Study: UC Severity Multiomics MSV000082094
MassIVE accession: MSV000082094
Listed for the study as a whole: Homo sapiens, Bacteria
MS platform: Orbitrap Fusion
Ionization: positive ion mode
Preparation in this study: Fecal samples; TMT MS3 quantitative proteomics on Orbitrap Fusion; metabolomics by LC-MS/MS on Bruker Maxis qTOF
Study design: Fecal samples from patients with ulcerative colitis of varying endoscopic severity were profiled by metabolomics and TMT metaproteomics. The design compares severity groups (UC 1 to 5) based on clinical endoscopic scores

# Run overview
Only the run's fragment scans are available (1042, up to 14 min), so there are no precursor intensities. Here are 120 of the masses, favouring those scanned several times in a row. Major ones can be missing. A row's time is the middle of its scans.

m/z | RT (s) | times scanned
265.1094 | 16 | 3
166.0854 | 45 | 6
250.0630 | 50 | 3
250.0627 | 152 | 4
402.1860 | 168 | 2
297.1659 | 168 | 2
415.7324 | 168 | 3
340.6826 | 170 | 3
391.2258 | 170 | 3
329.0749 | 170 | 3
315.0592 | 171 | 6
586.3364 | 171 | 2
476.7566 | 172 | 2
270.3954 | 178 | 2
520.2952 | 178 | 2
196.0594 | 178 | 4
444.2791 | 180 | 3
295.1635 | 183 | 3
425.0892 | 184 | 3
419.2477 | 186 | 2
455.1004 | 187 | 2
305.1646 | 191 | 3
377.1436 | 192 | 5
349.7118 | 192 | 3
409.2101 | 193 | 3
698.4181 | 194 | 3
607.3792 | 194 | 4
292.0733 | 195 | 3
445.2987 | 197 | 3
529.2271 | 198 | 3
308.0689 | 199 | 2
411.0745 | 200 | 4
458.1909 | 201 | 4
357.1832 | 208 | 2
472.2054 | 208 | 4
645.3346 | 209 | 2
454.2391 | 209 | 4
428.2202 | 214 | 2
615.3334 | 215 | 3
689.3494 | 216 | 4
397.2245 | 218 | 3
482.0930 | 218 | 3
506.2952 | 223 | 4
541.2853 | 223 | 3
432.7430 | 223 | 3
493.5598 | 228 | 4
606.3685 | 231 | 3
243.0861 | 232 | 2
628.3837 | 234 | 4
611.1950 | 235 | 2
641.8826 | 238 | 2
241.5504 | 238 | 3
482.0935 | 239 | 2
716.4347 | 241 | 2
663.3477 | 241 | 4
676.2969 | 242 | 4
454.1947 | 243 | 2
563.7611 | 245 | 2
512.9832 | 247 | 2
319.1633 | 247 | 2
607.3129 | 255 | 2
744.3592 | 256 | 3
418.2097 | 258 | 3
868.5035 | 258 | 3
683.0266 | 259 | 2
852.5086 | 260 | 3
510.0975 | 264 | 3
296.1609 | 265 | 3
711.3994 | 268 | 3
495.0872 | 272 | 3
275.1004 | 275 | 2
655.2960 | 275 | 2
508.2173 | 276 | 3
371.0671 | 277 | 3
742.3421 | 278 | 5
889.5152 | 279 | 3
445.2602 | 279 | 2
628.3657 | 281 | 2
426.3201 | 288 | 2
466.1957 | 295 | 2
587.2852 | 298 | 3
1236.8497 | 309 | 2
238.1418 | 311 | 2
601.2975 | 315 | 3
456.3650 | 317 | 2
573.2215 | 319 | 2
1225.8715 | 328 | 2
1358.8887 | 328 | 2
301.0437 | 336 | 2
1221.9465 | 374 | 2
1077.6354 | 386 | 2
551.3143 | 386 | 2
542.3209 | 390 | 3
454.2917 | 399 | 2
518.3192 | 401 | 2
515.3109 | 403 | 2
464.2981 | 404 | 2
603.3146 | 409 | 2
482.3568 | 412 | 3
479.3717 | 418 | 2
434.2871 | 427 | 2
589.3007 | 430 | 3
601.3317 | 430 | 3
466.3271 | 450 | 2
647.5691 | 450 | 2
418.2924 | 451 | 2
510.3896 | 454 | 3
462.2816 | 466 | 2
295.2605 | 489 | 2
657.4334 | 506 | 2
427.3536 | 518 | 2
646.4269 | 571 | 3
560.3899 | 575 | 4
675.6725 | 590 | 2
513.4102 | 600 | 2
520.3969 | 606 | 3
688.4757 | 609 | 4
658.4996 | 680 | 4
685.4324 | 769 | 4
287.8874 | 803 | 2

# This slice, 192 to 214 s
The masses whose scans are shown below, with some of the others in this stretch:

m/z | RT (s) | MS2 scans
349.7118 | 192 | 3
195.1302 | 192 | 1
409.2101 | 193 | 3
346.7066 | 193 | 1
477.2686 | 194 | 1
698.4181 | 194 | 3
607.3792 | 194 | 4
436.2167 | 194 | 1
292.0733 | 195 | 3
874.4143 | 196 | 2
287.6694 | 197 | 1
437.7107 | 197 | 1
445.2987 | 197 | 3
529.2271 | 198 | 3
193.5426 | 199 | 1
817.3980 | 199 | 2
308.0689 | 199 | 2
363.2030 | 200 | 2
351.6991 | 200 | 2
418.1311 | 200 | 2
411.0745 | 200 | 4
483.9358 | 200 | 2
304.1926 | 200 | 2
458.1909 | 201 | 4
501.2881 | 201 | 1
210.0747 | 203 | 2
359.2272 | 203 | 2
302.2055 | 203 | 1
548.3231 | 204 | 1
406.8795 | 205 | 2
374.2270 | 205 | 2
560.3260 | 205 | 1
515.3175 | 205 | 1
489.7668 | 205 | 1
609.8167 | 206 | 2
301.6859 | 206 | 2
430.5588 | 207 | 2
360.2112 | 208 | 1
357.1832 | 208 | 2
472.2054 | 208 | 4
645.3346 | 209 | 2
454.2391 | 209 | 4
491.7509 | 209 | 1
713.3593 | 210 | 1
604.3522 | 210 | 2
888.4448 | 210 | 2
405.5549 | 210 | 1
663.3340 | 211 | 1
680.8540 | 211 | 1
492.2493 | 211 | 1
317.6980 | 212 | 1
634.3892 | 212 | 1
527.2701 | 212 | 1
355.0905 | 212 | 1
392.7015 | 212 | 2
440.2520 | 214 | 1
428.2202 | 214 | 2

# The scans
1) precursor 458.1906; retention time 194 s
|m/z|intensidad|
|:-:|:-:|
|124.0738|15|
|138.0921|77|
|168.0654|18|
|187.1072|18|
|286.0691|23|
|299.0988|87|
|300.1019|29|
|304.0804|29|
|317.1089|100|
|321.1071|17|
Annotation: Best ion formula, uncertain: C23H28N3O7+.
Peak formulas, by exact mass: 138.0921 = C8H12NO+; 168.0654 = C8H10NO3+; 187.1072 = C8H15N2O3+; 286.0691 = C15H12NO5+ (C8H16N2O2 lost); 299.0988 = C13H17NO7+•; 304.0804 = C15H14NO6+ (C8H14N2O lost); 321.1071 = C15H17N2O6+ (C8H11NO lost)

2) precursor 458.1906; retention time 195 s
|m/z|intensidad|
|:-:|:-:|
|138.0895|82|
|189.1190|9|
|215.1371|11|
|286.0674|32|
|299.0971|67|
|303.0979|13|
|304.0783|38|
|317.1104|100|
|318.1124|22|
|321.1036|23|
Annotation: Best ion formula, uncertain: C23H28N3O7+.
Peak formulas, by exact mass: 215.1371 = C10H19N2O3+; 286.0674 = C10H12N3O7+ (C13H16 lost); 299.0971 = C13H17NO7+•; 303.0979 = C15H15N2O5+ (C8H13NO2 lost); 304.0783 = C15H14NO6+ (C8H14N2O lost); 317.1104 = C16H17N2O5+ (C7H11NO2 lost)

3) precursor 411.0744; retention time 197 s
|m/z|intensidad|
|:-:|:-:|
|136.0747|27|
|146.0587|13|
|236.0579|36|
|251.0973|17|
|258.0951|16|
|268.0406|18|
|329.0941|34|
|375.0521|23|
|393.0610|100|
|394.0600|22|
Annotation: No annotation.

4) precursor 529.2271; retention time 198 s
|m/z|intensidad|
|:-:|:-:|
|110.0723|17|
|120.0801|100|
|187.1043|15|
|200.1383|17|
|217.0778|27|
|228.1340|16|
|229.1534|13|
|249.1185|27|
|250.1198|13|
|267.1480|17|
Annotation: C26H33N4O8+; most likely C26H32N4O8 as [M+H]+. No structure assigned. This scan alone may not settle the call.
Peak formulas, by exact mass: 120.0801 = C8H10N+; 200.1383 = C9H18N3O2+; 228.1340 = C10H18N3O3+; 229.1534 = C11H21N2O3+; 249.1185 = C8H17N4O5+; 267.1480 = C17H19N2O+
Chance of each structure for C26H32N4O8 [M+H]+: NC(Cc1ccccc1)C(=O)NC(Cc1ccccc1)C(=O)NC(CCC(=O)O)C(=O)NC(CO)C(=O)O (in silico): 0.17; none of these: 0.83

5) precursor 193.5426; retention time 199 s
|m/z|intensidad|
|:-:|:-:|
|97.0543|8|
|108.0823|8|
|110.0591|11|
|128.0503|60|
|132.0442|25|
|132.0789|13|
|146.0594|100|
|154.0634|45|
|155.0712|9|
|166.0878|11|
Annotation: No confident match or formula.

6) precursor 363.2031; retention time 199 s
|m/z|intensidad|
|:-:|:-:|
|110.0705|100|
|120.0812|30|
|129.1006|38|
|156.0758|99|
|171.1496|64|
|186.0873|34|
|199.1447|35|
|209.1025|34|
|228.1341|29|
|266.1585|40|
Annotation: Low-mass fragments fit 171.1496 C9H19N2O+, 120.0812 C8H10N+.

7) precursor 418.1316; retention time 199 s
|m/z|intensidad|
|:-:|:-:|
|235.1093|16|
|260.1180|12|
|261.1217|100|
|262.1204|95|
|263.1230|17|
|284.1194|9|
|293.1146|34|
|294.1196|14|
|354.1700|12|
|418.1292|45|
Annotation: Best ion formula, uncertain: C22H20N5O2S+.
Peak formulas, by exact mass: 261.1217 = C12H15N5O2+•; 293.1146 = C17H15N3O2+•; 354.1700 = C22H20N5+ (O2S lost); 418.1292 = C22H20N5O2S+ precursor

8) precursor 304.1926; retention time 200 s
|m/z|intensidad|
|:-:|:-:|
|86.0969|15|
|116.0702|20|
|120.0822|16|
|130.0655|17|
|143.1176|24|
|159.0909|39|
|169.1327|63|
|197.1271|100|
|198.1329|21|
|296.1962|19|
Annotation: Low-mass fragments fit 130.0655 C9H8N+, 116.0702 C5H10NO2+, 86.0969 C5H12N+.

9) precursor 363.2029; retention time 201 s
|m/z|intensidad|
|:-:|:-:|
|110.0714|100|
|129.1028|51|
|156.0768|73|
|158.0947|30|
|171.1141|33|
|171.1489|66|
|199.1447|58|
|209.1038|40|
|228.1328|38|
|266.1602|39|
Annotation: Low-mass fragments fit 129.1028 C6H13N2O+.

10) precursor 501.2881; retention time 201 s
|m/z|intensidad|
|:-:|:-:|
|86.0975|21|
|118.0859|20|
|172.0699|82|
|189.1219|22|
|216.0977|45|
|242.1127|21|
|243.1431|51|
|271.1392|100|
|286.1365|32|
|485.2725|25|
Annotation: Low-mass fragments fit 172.0699 C6H10N3O3+, 118.0859 C5H12NO2+.

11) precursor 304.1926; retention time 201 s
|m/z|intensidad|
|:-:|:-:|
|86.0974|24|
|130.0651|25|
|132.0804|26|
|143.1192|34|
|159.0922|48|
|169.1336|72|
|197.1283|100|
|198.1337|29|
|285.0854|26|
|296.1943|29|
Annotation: Low-mass fragments fit 132.0804 C9H10N+, 130.0651 C9H8N+, 86.0974 C5H12N+.

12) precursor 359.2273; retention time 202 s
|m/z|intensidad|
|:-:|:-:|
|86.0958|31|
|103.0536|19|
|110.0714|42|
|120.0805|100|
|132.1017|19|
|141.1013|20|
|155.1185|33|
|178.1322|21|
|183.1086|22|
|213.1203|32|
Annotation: C16H31N4O5+; most likely C16H30N4O5 as [M+H]+. No structure assigned. This scan alone may not settle the call.
Peak formulas, by exact mass: 86.0958 = C5H12N+; 103.0536 = C8H7+; 110.0714 = C5H8N3+; 120.0805 = C8H10N+; 132.1017 = C6H14NO2+; 141.1013 = C7H13N2O+; 155.1185 = C8H15N2O+; 178.1322 = C10H16N3+ (C6H15NO5 lost); 183.1086 = C4H15N4O4+ (C12H16O lost); 213.1203 = C5H17N4O5+ (C11H14 lost)

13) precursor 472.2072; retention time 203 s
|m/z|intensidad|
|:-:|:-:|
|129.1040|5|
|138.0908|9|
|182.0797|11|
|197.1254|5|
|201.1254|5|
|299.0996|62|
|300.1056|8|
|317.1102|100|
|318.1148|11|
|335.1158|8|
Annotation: Best ion formula, uncertain: C24H30N3O7+.
Peak formulas, by exact mass: 138.0908 = C8H12NO+; 182.0797 = C9H12NO3+; 317.1102 = C16H17N2O5+ (C8H13NO2 lost)

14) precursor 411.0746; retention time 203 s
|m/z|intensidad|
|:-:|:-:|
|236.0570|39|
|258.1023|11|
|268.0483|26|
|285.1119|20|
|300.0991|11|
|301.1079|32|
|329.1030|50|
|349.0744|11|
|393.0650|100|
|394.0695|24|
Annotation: Best ion formula, uncertain: C19H15N4O5S+.
Peak formulas, by exact mass: 258.1023 = C17H12N3+ (C2H3NO5S lost); 285.1119 = C18H13N4+ (CH2O5S lost); 301.1079 = C18H13N4O+ (CH2O4S lost); 329.1030 = C19H13N4O2+ (H2O3S lost); 349.0744 = C18H13N4O2S+ (CH2O3 lost); 393.0650 = C19H13N4O4S+ (H2O lost)

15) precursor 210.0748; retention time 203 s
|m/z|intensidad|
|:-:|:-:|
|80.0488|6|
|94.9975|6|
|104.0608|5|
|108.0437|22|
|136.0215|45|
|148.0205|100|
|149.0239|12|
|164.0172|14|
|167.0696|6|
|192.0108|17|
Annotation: Ion formula C10H12NO4+; adduct and structure open. This scan alone may not settle the call. Some main peaks are unassigned, so the spectrum may be mixed.

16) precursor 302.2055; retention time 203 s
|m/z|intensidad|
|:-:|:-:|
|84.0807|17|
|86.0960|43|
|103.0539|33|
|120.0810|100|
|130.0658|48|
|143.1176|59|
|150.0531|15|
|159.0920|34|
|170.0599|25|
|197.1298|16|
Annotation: Low-mass fragments fit 86.0960 C5H12N+, 84.0807 C5H10N+. Candidate ion formulas, none certain: C14H28N3O4+ 0.28.

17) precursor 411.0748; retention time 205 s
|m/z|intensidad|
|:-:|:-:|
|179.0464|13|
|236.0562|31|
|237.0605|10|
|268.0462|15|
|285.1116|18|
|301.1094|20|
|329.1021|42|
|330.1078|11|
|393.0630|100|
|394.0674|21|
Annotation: Best ion formula, uncertain: C19H15N4O5S+.
Peak formulas, by exact mass: 236.0562 = C11H10NO5+ (C8H5N3S lost); 268.0462 = C14H8N2O4+•; 285.1116 = C18H13N4+ (CH2O5S lost); 301.1094 = C18H13N4O+ (CH2O4S lost); 329.1021 = C19H13N4O2+ (H2O3S lost); 393.0630 = C19H13N4O4S+ (H2O lost)

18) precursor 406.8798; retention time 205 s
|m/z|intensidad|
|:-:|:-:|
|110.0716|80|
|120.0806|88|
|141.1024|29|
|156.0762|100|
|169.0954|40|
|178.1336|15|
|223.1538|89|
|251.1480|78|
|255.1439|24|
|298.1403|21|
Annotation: Low-mass fragments fit 120.0806 C8H10N+.

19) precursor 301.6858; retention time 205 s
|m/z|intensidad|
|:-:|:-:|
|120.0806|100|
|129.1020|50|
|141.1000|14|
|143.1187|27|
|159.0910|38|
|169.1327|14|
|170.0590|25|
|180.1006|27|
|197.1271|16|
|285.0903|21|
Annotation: No confident match or formula.

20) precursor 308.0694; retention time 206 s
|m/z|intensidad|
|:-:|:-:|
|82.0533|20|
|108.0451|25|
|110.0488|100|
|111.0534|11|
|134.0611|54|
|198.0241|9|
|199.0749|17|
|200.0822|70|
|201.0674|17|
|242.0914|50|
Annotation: Ion formula C13H14N3O4S+; adduct and structure open.

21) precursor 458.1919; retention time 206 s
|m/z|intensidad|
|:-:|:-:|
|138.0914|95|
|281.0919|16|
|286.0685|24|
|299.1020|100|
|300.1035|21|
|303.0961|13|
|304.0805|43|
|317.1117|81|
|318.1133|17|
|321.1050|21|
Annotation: Best ion formula, uncertain: C23H28N3O7+.
Peak formulas, by exact mass: 138.0914 = C8H12NO+; 281.0919 = C16H13N2O3+ (C7H15NO4 lost); 299.1020 = C16H15N2O4+ (C7H13NO3 lost); 303.0961 = C15H15N2O5+ (C8H13NO2 lost); 304.0805 = C15H14NO6+ (C8H14N2O lost); 317.1117 = C16H17N2O5+ (C7H11NO2 lost); 321.1050 = C15H17N2O6+ (C8H11NO lost)

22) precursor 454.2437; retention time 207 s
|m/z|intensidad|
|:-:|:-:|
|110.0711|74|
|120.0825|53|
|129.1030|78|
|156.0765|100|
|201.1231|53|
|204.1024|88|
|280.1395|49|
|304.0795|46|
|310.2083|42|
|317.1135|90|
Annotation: Low-mass fragments fit 129.1030 C6H13N2O+.

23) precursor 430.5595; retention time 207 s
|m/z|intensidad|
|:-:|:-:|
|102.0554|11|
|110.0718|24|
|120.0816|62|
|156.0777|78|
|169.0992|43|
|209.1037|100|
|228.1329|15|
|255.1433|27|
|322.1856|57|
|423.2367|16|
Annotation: Low-mass fragments fit 120.0816 C8H10N+, 102.0554 C4H8NO2+.

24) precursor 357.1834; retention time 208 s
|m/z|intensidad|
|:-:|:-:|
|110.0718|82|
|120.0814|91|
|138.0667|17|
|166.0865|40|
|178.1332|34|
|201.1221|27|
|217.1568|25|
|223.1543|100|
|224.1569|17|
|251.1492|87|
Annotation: Low-mass fragments fit 120.0814 C8H10N+.

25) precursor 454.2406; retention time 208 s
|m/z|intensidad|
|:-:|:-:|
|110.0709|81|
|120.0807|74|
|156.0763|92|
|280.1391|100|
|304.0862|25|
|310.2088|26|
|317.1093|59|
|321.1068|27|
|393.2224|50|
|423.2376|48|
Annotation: Low-mass fragments fit 120.0807 C8H10N+.

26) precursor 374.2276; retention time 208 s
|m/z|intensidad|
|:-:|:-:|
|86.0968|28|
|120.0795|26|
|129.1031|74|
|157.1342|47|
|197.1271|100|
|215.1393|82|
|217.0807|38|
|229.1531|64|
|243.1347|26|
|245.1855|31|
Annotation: Mass differences fit C5H7NO3 to 245.1855. Low-mass fragments fit 157.1342 C8H17N2O+, 129.1031 C6H13N2O+, 86.0968 C5H12N+.

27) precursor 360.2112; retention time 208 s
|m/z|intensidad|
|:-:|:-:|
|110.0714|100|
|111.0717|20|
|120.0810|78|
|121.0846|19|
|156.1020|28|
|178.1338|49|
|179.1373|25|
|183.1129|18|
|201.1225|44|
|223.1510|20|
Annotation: Low-mass fragments fit 120.0810 C8H10N+. Candidate ion formulas, none certain: C16H30N3O6+ 0.14.

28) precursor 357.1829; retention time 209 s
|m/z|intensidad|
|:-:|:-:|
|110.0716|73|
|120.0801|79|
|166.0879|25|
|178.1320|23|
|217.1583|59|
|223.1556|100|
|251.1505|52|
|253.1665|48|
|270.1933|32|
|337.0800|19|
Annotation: Low-mass fragments fit 120.0801 C8H10N+. Candidate ion formulas, none certain: C17H29N2O4S+ 0.08.

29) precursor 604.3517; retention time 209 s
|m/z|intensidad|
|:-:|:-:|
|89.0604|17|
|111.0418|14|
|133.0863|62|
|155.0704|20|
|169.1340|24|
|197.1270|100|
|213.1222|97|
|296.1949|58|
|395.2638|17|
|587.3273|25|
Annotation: Ion formula C26H54NO14+; adduct and structure open. This scan alone may not settle the call. Some main peaks are unassigned, so the spectrum may be mixed.

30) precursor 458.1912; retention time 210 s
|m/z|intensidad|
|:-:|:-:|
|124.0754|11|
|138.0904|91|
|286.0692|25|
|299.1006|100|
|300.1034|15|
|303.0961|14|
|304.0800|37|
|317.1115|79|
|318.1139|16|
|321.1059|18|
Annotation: Best ion formula, uncertain: C23H28N3O7+.
Peak formulas, by exact mass: 124.0754 = C7H10NO+; 138.0904 = C8H12NO+; 286.0692 = C15H12NO5+ (C8H16N2O2 lost); 299.1006 = C16H15N2O4+ (C7H13NO3 lost); 303.0961 = C15H15N2O5+ (C8H13NO2 lost); 304.0800 = C15H14NO6+ (C8H14N2O lost); 317.1115 = C16H17N2O5+ (C7H11NO2 lost); 321.1059 = C15H17N2O6+ (C8H11NO lost)

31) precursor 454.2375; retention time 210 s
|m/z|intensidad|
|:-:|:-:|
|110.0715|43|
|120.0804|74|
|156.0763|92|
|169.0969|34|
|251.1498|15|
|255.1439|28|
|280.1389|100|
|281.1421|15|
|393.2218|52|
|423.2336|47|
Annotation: Low-mass fragments fit 120.0804 C8H10N+.

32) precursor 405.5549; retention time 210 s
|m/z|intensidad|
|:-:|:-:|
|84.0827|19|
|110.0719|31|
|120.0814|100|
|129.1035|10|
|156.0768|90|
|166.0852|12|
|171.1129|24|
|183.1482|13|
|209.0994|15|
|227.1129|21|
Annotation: Low-mass fragments fit 120.0814 C8H10N+.

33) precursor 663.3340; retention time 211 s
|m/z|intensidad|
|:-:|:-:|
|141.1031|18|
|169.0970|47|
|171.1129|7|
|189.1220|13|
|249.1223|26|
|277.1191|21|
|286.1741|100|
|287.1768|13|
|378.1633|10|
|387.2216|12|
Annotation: C31H47N6O10+; most likely C31H46N6O10 as [M+H]+. No structure assigned.
Peak formulas, by exact mass: 141.1031 = C7H13N2O+; 169.0970 = C8H13N2O2+; 171.1129 = C8H15N2O2+; 189.1220 = C8H17N2O3+; 249.1223 = C13H17N2O3+
Chance of each structure for C31H46N6O10 [M+H]+: CC(NC(=O)C1CCCN1C(=O)C(NC(=O)C(Cc1ccccc1)NC(=O)C(N)CCC(=O)O)C(C)O)C(=O)NC(C(=O)O)C(C)C (in silico): 0.19; none of these: 0.81

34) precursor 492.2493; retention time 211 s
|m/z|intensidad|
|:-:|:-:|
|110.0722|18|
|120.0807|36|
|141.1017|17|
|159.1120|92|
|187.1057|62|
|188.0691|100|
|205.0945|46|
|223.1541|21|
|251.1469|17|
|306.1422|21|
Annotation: Low-mass fragments fit 120.0807 C8H10N+.

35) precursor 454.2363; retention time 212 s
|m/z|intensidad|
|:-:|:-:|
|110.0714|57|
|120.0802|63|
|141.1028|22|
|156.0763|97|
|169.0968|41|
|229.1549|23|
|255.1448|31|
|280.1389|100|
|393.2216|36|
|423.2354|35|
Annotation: Low-mass fragments fit 141.1028 C7H13N2O+, 120.0802 C8H10N+. Candidate ion formulas, none certain: C18H36N3O10+ 0.17.

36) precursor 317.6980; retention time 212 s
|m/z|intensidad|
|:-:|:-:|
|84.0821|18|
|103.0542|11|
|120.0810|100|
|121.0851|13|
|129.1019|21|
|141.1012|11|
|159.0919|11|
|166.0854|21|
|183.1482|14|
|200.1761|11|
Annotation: Low-mass fragments fit 103.0542 C8H7+.

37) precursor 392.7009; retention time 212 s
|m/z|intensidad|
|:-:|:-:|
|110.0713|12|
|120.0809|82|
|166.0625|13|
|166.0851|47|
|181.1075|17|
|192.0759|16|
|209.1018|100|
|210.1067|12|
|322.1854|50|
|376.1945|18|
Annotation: Low-mass fragments fit 120.0809 C8H10N+.

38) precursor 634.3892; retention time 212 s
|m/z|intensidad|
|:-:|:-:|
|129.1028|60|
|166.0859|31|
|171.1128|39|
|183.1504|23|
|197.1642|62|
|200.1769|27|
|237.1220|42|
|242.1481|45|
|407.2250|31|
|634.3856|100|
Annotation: Low-mass fragments fit 129.1028 C6H13N2O+.

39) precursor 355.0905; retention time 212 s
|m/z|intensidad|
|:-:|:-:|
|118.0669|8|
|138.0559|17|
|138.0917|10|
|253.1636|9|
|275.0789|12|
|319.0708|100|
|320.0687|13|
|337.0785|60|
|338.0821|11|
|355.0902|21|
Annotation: C18H15N2O6+; most likely C18H14N2O6 as [M+H]+. No structure assigned.
Peak formulas, by exact mass: 138.0559 = C7H8NO2+; 319.0708 = C18H11N2O4+ (2 H2O lost); 337.0785 = C18H13N2O5+ (H2O lost); 355.0902 = C18H15N2O6+ precursor
Chance of each structure for C18H14N2O6 [M+H]+: pyrazolofluostatin B, CC1(O)c2[nH]nc3c(O)c4c(c(c23)C(O)C1O)C(=O)c1cccc(O)c1-4: 0.16; none of these: 0.84

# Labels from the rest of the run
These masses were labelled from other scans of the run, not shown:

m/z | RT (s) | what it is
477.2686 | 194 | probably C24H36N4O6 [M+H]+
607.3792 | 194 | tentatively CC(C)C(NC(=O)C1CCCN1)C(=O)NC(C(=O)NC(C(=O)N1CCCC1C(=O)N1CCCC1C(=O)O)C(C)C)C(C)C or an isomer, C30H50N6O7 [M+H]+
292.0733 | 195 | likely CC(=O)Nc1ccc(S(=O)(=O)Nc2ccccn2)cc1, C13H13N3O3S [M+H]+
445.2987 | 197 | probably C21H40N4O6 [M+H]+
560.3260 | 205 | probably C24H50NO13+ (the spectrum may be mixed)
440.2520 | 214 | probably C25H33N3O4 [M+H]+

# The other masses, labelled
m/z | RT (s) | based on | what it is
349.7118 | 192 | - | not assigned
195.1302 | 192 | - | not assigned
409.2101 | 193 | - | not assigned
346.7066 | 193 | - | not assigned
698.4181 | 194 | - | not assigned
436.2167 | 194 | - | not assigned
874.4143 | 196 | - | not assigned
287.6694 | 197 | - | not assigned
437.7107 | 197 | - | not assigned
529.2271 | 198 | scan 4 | probably C26H32N4O8 [M+H]+
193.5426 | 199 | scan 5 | not assigned
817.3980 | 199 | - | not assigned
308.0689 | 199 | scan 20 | probably C13H14N3O4S+
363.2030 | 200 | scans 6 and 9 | not assigned
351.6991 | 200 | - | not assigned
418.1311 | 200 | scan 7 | tentatively C22H20N5O2S+
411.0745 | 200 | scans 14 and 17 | tentatively C19H15N4O5S+
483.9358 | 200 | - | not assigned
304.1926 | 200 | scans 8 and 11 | not assigned
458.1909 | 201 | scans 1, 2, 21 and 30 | tentatively C23H28N3O7+
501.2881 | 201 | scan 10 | not assigned
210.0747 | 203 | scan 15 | probably C10H12NO4+ (the spectrum may be mixed)
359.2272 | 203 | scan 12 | probably C16H30N4O5 [M+H]+
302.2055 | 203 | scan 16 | not assigned
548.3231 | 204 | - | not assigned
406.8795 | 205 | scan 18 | not assigned
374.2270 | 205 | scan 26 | not assigned
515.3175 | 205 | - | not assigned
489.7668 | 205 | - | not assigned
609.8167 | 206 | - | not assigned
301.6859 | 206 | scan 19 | not assigned
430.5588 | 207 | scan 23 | not assigned
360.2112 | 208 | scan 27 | not assigned
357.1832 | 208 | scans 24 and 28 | not assigned
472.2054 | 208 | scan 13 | tentatively C24H30N3O7+
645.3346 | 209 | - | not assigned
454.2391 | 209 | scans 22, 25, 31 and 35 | not assigned
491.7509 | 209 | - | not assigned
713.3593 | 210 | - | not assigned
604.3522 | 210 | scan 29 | probably C26H54NO14+ (the spectrum may be mixed)
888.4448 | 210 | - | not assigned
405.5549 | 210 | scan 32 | not assigned
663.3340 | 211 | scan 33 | probably C31H46N6O10 [M+H]+
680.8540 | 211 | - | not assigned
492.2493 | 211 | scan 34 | not assigned
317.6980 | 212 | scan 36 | not assigned
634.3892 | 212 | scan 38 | not assigned
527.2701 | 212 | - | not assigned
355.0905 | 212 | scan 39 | probably C18H14N2O6 [M+H]+
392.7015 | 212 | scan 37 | not assigned
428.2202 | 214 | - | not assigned